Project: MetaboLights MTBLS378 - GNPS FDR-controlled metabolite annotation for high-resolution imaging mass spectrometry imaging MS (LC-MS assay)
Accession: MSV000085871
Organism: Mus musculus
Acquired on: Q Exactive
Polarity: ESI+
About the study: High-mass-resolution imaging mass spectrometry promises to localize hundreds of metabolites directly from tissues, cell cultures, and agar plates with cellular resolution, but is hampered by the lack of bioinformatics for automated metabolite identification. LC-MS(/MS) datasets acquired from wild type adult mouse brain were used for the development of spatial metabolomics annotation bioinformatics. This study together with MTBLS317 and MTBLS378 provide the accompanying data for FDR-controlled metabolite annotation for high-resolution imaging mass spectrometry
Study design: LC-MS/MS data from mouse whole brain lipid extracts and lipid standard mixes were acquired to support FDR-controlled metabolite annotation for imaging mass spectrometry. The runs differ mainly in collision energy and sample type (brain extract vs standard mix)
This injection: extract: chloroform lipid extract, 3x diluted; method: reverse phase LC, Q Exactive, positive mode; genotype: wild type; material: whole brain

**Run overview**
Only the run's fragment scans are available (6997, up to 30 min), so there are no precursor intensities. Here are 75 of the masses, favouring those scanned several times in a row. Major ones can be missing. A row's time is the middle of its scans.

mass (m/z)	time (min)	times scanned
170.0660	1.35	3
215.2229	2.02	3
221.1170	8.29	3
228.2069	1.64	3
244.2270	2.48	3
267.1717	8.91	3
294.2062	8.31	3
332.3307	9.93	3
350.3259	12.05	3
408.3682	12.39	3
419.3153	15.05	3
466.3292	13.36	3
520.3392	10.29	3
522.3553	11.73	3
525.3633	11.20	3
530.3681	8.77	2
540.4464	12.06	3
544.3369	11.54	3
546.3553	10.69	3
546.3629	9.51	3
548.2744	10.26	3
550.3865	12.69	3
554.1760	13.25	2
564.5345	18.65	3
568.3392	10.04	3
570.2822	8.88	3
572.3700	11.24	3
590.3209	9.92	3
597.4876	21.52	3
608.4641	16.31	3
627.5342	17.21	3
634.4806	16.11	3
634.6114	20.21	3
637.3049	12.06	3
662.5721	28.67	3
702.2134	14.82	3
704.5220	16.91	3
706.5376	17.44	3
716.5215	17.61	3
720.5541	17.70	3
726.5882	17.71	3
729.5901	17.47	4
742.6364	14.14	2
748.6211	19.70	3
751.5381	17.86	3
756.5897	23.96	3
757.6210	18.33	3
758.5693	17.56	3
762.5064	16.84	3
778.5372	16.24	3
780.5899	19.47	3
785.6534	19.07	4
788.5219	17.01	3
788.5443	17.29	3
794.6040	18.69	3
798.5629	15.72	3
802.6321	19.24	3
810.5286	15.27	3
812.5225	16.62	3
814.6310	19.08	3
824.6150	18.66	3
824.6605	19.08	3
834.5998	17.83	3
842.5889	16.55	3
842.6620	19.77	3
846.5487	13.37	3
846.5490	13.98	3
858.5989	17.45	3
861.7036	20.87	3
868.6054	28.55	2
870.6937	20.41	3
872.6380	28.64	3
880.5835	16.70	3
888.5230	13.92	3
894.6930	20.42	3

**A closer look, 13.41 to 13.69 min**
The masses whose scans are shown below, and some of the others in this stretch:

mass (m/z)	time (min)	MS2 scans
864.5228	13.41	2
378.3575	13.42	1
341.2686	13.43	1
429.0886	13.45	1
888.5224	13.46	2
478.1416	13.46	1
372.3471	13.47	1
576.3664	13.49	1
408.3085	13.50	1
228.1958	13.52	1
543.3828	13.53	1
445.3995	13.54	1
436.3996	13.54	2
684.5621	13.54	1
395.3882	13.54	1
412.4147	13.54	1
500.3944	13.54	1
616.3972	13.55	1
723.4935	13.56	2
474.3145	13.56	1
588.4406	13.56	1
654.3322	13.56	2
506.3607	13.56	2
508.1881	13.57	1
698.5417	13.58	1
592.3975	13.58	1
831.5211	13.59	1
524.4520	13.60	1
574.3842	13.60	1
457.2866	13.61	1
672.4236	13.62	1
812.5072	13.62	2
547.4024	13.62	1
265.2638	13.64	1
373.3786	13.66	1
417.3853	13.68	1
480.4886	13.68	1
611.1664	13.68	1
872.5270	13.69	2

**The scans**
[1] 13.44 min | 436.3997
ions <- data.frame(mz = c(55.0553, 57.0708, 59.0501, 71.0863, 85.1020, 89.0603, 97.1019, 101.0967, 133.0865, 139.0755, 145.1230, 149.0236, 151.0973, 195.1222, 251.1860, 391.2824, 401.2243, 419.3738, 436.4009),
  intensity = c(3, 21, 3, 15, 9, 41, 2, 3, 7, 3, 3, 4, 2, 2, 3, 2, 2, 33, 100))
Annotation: C24H54NO5+; most likely C24H50O5 as [M+NH4]+. No structure assigned.
Possible structures for C24H50O5 [M+NH4]+ (probability):
  2-[2-[2-(2-hexadecoxyethoxy)ethoxy]ethoxy]ethanol, CCCCCCCCCCCCCCCCOCCOCCOCCOCCO, p=0.49
  something else, p=0.51
Assigned peaks:
  m/z 55.0553 C4H7+
  m/z 57.0708 C4H9+
  m/z 59.0501 C3H7O+
  m/z 71.0863 C5H11+
  m/z 85.1020 C6H13+
  m/z 97.1019 C7H13+
  m/z 101.0967 C6H13O+
  m/z 139.0755 C8H11O2+
  m/z 145.1230 C8H17O2+
  m/z 251.1860 C12H27O5+
  m/z 419.3738 C24H51O5+ (loss of NH3)
  m/z 436.4009 precursor

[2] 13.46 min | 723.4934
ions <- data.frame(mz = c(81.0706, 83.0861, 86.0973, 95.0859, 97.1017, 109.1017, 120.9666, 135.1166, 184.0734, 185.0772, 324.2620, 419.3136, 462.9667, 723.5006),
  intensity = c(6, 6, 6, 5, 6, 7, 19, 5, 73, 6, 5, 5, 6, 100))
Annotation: Small ions: 109.1017 C8H13+, 97.1017 C7H13+, 95.0859 C7H11+, 86.0973 C5H12N+, 83.0861 C6H11+, 81.0706 C6H9+. Formula: undetermined. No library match.

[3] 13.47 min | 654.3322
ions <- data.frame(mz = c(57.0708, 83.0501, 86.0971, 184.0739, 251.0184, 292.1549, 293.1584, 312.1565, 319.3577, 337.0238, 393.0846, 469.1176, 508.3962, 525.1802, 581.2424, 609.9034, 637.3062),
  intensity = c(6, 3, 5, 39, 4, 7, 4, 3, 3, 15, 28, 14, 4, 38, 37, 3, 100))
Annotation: Best ion formula, uncertain: C33H54NO8P2+.
Assigned peaks:
  m/z 57.0708 C4H9+
  m/z 292.1549 C16H22NO4+
  m/z 337.0238 C11H15O8P2+
  m/z 469.1176 C21H27O8P2+
  m/z 525.1802 C25H35O8P2+
  m/z 637.3062 C33H51O8P2+ (loss of NH3)

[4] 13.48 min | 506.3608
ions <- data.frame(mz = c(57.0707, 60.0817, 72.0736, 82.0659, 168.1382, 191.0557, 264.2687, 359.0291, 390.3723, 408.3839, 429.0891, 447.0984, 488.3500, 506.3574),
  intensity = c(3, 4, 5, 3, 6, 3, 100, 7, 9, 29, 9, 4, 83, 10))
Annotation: Likely the lipid CerP 26:1;O2 (C26H52NO6P, [M+H]+).
Assigned peaks:
  m/z 60.0817 C3H10N+
  m/z 168.1382 C10H18NO+
  m/z 264.2687 C18H34N+
  m/z 408.3839 C26H50NO2+ (loss of H3PO4)
  m/z 488.3500 C26H51NO5P+ (loss of H2O)
  m/z 506.3574 precursor

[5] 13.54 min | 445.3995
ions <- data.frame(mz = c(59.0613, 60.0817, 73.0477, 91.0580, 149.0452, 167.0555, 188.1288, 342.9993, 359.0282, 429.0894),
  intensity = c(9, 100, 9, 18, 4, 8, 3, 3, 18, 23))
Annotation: Reads as siloxane background ion.

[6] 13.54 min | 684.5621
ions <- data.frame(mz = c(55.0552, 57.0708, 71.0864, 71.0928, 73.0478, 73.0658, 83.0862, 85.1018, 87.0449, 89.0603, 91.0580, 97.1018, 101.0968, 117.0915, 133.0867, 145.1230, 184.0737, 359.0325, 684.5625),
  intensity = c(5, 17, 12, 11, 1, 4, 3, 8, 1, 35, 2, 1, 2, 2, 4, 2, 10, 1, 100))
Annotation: [M+NH4]+ of C36H74O10; a weak lead is CCCCCCCCCCCCCCCCCCOCCOCCOCCOCCOCCOCCOCCOCCOCCO or something close to it.
Assigned peaks:
  m/z 55.0552 C4H7+
  m/z 57.0708 C4H9+
  m/z 71.0864 C5H11+
  m/z 73.0658 C4H9O+
  m/z 83.0862 C6H11+
  m/z 85.1018 C6H13+
  m/z 97.1018 C7H13+
  m/z 101.0968 C6H13O+
  m/z 117.0915 C6H13O2+
  m/z 145.1230 C8H17O2+
  m/z 684.5625 precursor

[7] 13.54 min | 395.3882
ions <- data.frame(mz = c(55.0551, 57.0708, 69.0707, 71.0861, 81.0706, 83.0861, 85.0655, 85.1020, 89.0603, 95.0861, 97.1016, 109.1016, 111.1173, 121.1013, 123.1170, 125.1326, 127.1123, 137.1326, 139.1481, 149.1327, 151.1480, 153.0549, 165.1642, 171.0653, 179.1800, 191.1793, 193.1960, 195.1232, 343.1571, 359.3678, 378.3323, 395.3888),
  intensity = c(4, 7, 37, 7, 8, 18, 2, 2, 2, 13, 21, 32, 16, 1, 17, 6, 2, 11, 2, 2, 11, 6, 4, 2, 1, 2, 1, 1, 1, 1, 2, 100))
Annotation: The ion is C26H51O2+.
Assigned peaks:
  m/z 55.0551 C4H7+
  m/z 57.0708 C4H9+
  m/z 69.0707 C5H9+
  m/z 71.0861 C5H11+
  m/z 81.0706 C6H9+
  m/z 83.0861 C6H11+
  m/z 85.0655 C5H9O+
  m/z 85.1020 C6H13+
  m/z 95.0861 C7H11+
  m/z 97.1016 C7H13+
  m/z 109.1016 C8H13+
  m/z 111.1173 C8H15+
  m/z 123.1170 C9H15+
  m/z 125.1326 C9H17+
  m/z 127.1123 C8H15O+
  m/z 137.1326 C10H17+
  m/z 139.1481 C10H19+
  m/z 149.1327 C11H17+
  m/z 151.1480 C11H19+
  m/z 165.1642 C12H21+
  m/z 191.1793 C14H23+
  m/z 359.3678 C26H47+ (loss of 2 H2O)
  m/z 395.3888 precursor

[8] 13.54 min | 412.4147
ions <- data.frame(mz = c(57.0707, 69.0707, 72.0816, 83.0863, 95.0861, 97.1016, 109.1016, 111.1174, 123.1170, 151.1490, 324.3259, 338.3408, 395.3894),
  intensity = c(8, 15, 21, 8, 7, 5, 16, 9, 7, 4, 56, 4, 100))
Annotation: The ion is C26H54NO2+.
Assigned peaks:
  m/z 57.0707 C4H9+
  m/z 69.0707 C5H9+
  m/z 83.0863 C6H11+
  m/z 95.0861 C7H11+
  m/z 97.1016 C7H13+
  m/z 109.1016 C8H13+
  m/z 111.1174 C8H15+
  m/z 123.1170 C9H15+
  m/z 395.3894 C26H51O2+ (loss of NH3)

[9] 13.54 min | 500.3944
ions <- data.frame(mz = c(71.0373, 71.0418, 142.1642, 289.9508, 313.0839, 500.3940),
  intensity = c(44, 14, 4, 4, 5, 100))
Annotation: Best ion formula, uncertain: C28H54NO6+. This scan alone may not settle the call.

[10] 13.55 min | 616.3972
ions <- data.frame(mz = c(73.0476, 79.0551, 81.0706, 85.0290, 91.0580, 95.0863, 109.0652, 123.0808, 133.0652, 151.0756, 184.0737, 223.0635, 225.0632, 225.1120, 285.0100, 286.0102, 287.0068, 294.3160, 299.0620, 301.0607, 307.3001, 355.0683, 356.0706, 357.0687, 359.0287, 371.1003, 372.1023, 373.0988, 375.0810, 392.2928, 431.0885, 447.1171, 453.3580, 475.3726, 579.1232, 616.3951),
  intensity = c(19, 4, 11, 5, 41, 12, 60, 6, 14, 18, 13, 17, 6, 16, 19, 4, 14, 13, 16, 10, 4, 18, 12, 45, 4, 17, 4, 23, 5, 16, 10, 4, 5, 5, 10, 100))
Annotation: Small ions: 123.0808 C8H11O+, 109.0652 C7H9O+, 95.0863 C7H11+, 85.0290 C4H5O2+, 81.0706 C6H9+, 79.0551 C6H7+. Formula: undetermined. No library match.

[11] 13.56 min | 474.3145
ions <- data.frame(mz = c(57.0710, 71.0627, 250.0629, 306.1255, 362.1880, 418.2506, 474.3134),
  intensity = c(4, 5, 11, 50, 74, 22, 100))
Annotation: Best ion formula, uncertain: C28H45NO3P+. Likely class: Benzene and substituted derivatives.
Possible structures for C28H44NO3P [M+H]+ (probability):
  CC(C)(C)c1ccc(OP(N)(=O)Oc2ccc(C(C)(C)C)cc2C(C)(C)C)c(C(C)(C)C)c1 (in silico), p=0.18
  something else, p=0.82
Assigned peaks:
  m/z 57.0710 C4H9+
  m/z 250.0629 C12H13NO3P+
  m/z 306.1255 C16H21NO3P+
  m/z 362.1880 C20H29NO3P+
  m/z 418.2506 C24H37NO3P+ (loss of C4H8)
  m/z 474.3134 precursor

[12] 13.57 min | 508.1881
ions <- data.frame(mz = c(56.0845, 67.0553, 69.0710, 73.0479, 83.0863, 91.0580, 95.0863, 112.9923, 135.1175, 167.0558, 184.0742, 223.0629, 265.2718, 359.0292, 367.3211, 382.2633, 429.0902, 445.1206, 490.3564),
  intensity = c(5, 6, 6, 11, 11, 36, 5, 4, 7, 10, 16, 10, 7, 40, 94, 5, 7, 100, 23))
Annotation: Small ions: 135.1175 C10H15+, 95.0863 C7H11+, 83.0863 C6H11+. Formula: undetermined. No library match.

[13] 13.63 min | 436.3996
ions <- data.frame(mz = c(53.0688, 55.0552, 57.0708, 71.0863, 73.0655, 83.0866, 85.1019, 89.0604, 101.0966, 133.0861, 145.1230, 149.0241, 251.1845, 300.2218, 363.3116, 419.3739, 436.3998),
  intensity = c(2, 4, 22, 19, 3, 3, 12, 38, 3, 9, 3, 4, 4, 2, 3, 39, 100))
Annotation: C24H54NO5+; most likely C24H50O5 as [M+NH4]+. No structure assigned.
Possible structures for C24H50O5 [M+NH4]+ (probability):
  2-[2-[2-(2-hexadecoxyethoxy)ethoxy]ethoxy]ethanol, CCCCCCCCCCCCCCCCOCCOCCOCCOCCO, p=0.49
  something else, p=0.51
Assigned peaks:
  m/z 55.0552 C4H7+
  m/z 57.0708 C4H9+
  m/z 71.0863 C5H11+
  m/z 73.0655 C4H9O+
  m/z 83.0866 C6H11+
  m/z 85.1019 C6H13+
  m/z 101.0966 C6H13O+
  m/z 145.1230 C8H17O2+
  m/z 363.3116 C20H43O5+ (loss of C4H11N)
  m/z 419.3739 C24H51O5+ (loss of NH3)
  m/z 436.3998 precursor

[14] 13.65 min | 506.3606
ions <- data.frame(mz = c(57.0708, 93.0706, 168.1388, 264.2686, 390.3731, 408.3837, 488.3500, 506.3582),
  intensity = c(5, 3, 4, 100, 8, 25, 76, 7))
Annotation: Likely the lipid CerP 26:1;O2 (C26H52NO6P, [M+H]+).
Assigned peaks:
  m/z 57.0708 C4H9+
  m/z 264.2686 C18H34N+
  m/z 408.3837 C26H50NO2+ (loss of H3PO4)
  m/z 488.3500 C26H51NO5P+ (loss of H2O)
  m/z 506.3582 precursor

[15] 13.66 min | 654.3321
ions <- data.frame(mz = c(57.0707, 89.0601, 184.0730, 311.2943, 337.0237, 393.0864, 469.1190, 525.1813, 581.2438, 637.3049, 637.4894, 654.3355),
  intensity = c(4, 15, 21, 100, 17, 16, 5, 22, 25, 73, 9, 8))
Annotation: Best ion formula, uncertain: C33H54NO8P2+. This scan alone may not settle the call.

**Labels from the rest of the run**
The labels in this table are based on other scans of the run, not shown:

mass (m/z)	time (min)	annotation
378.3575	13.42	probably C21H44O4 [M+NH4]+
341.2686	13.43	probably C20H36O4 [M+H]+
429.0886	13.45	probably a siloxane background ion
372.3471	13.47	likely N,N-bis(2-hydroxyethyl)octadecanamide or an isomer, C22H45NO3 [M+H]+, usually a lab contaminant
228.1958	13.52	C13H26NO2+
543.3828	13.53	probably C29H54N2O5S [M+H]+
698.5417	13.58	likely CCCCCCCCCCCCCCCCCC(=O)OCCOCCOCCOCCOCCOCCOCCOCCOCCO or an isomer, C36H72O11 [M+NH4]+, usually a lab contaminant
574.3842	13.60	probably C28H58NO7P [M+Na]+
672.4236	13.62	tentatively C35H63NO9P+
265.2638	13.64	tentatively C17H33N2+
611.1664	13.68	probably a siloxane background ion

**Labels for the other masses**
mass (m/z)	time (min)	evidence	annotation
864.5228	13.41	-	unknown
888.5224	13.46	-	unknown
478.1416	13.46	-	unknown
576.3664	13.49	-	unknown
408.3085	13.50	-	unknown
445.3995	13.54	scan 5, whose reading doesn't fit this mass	unknown
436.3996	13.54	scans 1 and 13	probably C24H50O5 [M+NH4]+, in a PEG-type series, so probably a contaminant
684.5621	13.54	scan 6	tentatively CCCCCCCCCCCCCCCCCCOCCOCCOCCOCCOCCOCCOCCOCCOCCO or an isomer, C36H74O10 [M+NH4]+, usually a lab contaminant
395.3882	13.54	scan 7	C26H51O2+
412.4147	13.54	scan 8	C26H54NO2+
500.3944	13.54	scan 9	tentatively C28H54NO6+
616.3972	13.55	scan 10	unknown
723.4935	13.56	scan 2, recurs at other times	unknown (perhaps background, or a peak's tail)
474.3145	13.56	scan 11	tentatively C28H45NO3P+
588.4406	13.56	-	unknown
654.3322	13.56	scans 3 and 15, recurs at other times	tentatively C33H54NO8P2+ (perhaps background, or a peak's tail)
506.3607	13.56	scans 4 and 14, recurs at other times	likely CerP 26:1;O2, C26H52NO6P [M+H]+, often an added standard (perhaps background, or a peak's tail)
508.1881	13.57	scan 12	unknown
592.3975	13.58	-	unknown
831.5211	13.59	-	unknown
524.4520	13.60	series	likely a PEG-type polymer or detergent, in a series with steps of C2H4O
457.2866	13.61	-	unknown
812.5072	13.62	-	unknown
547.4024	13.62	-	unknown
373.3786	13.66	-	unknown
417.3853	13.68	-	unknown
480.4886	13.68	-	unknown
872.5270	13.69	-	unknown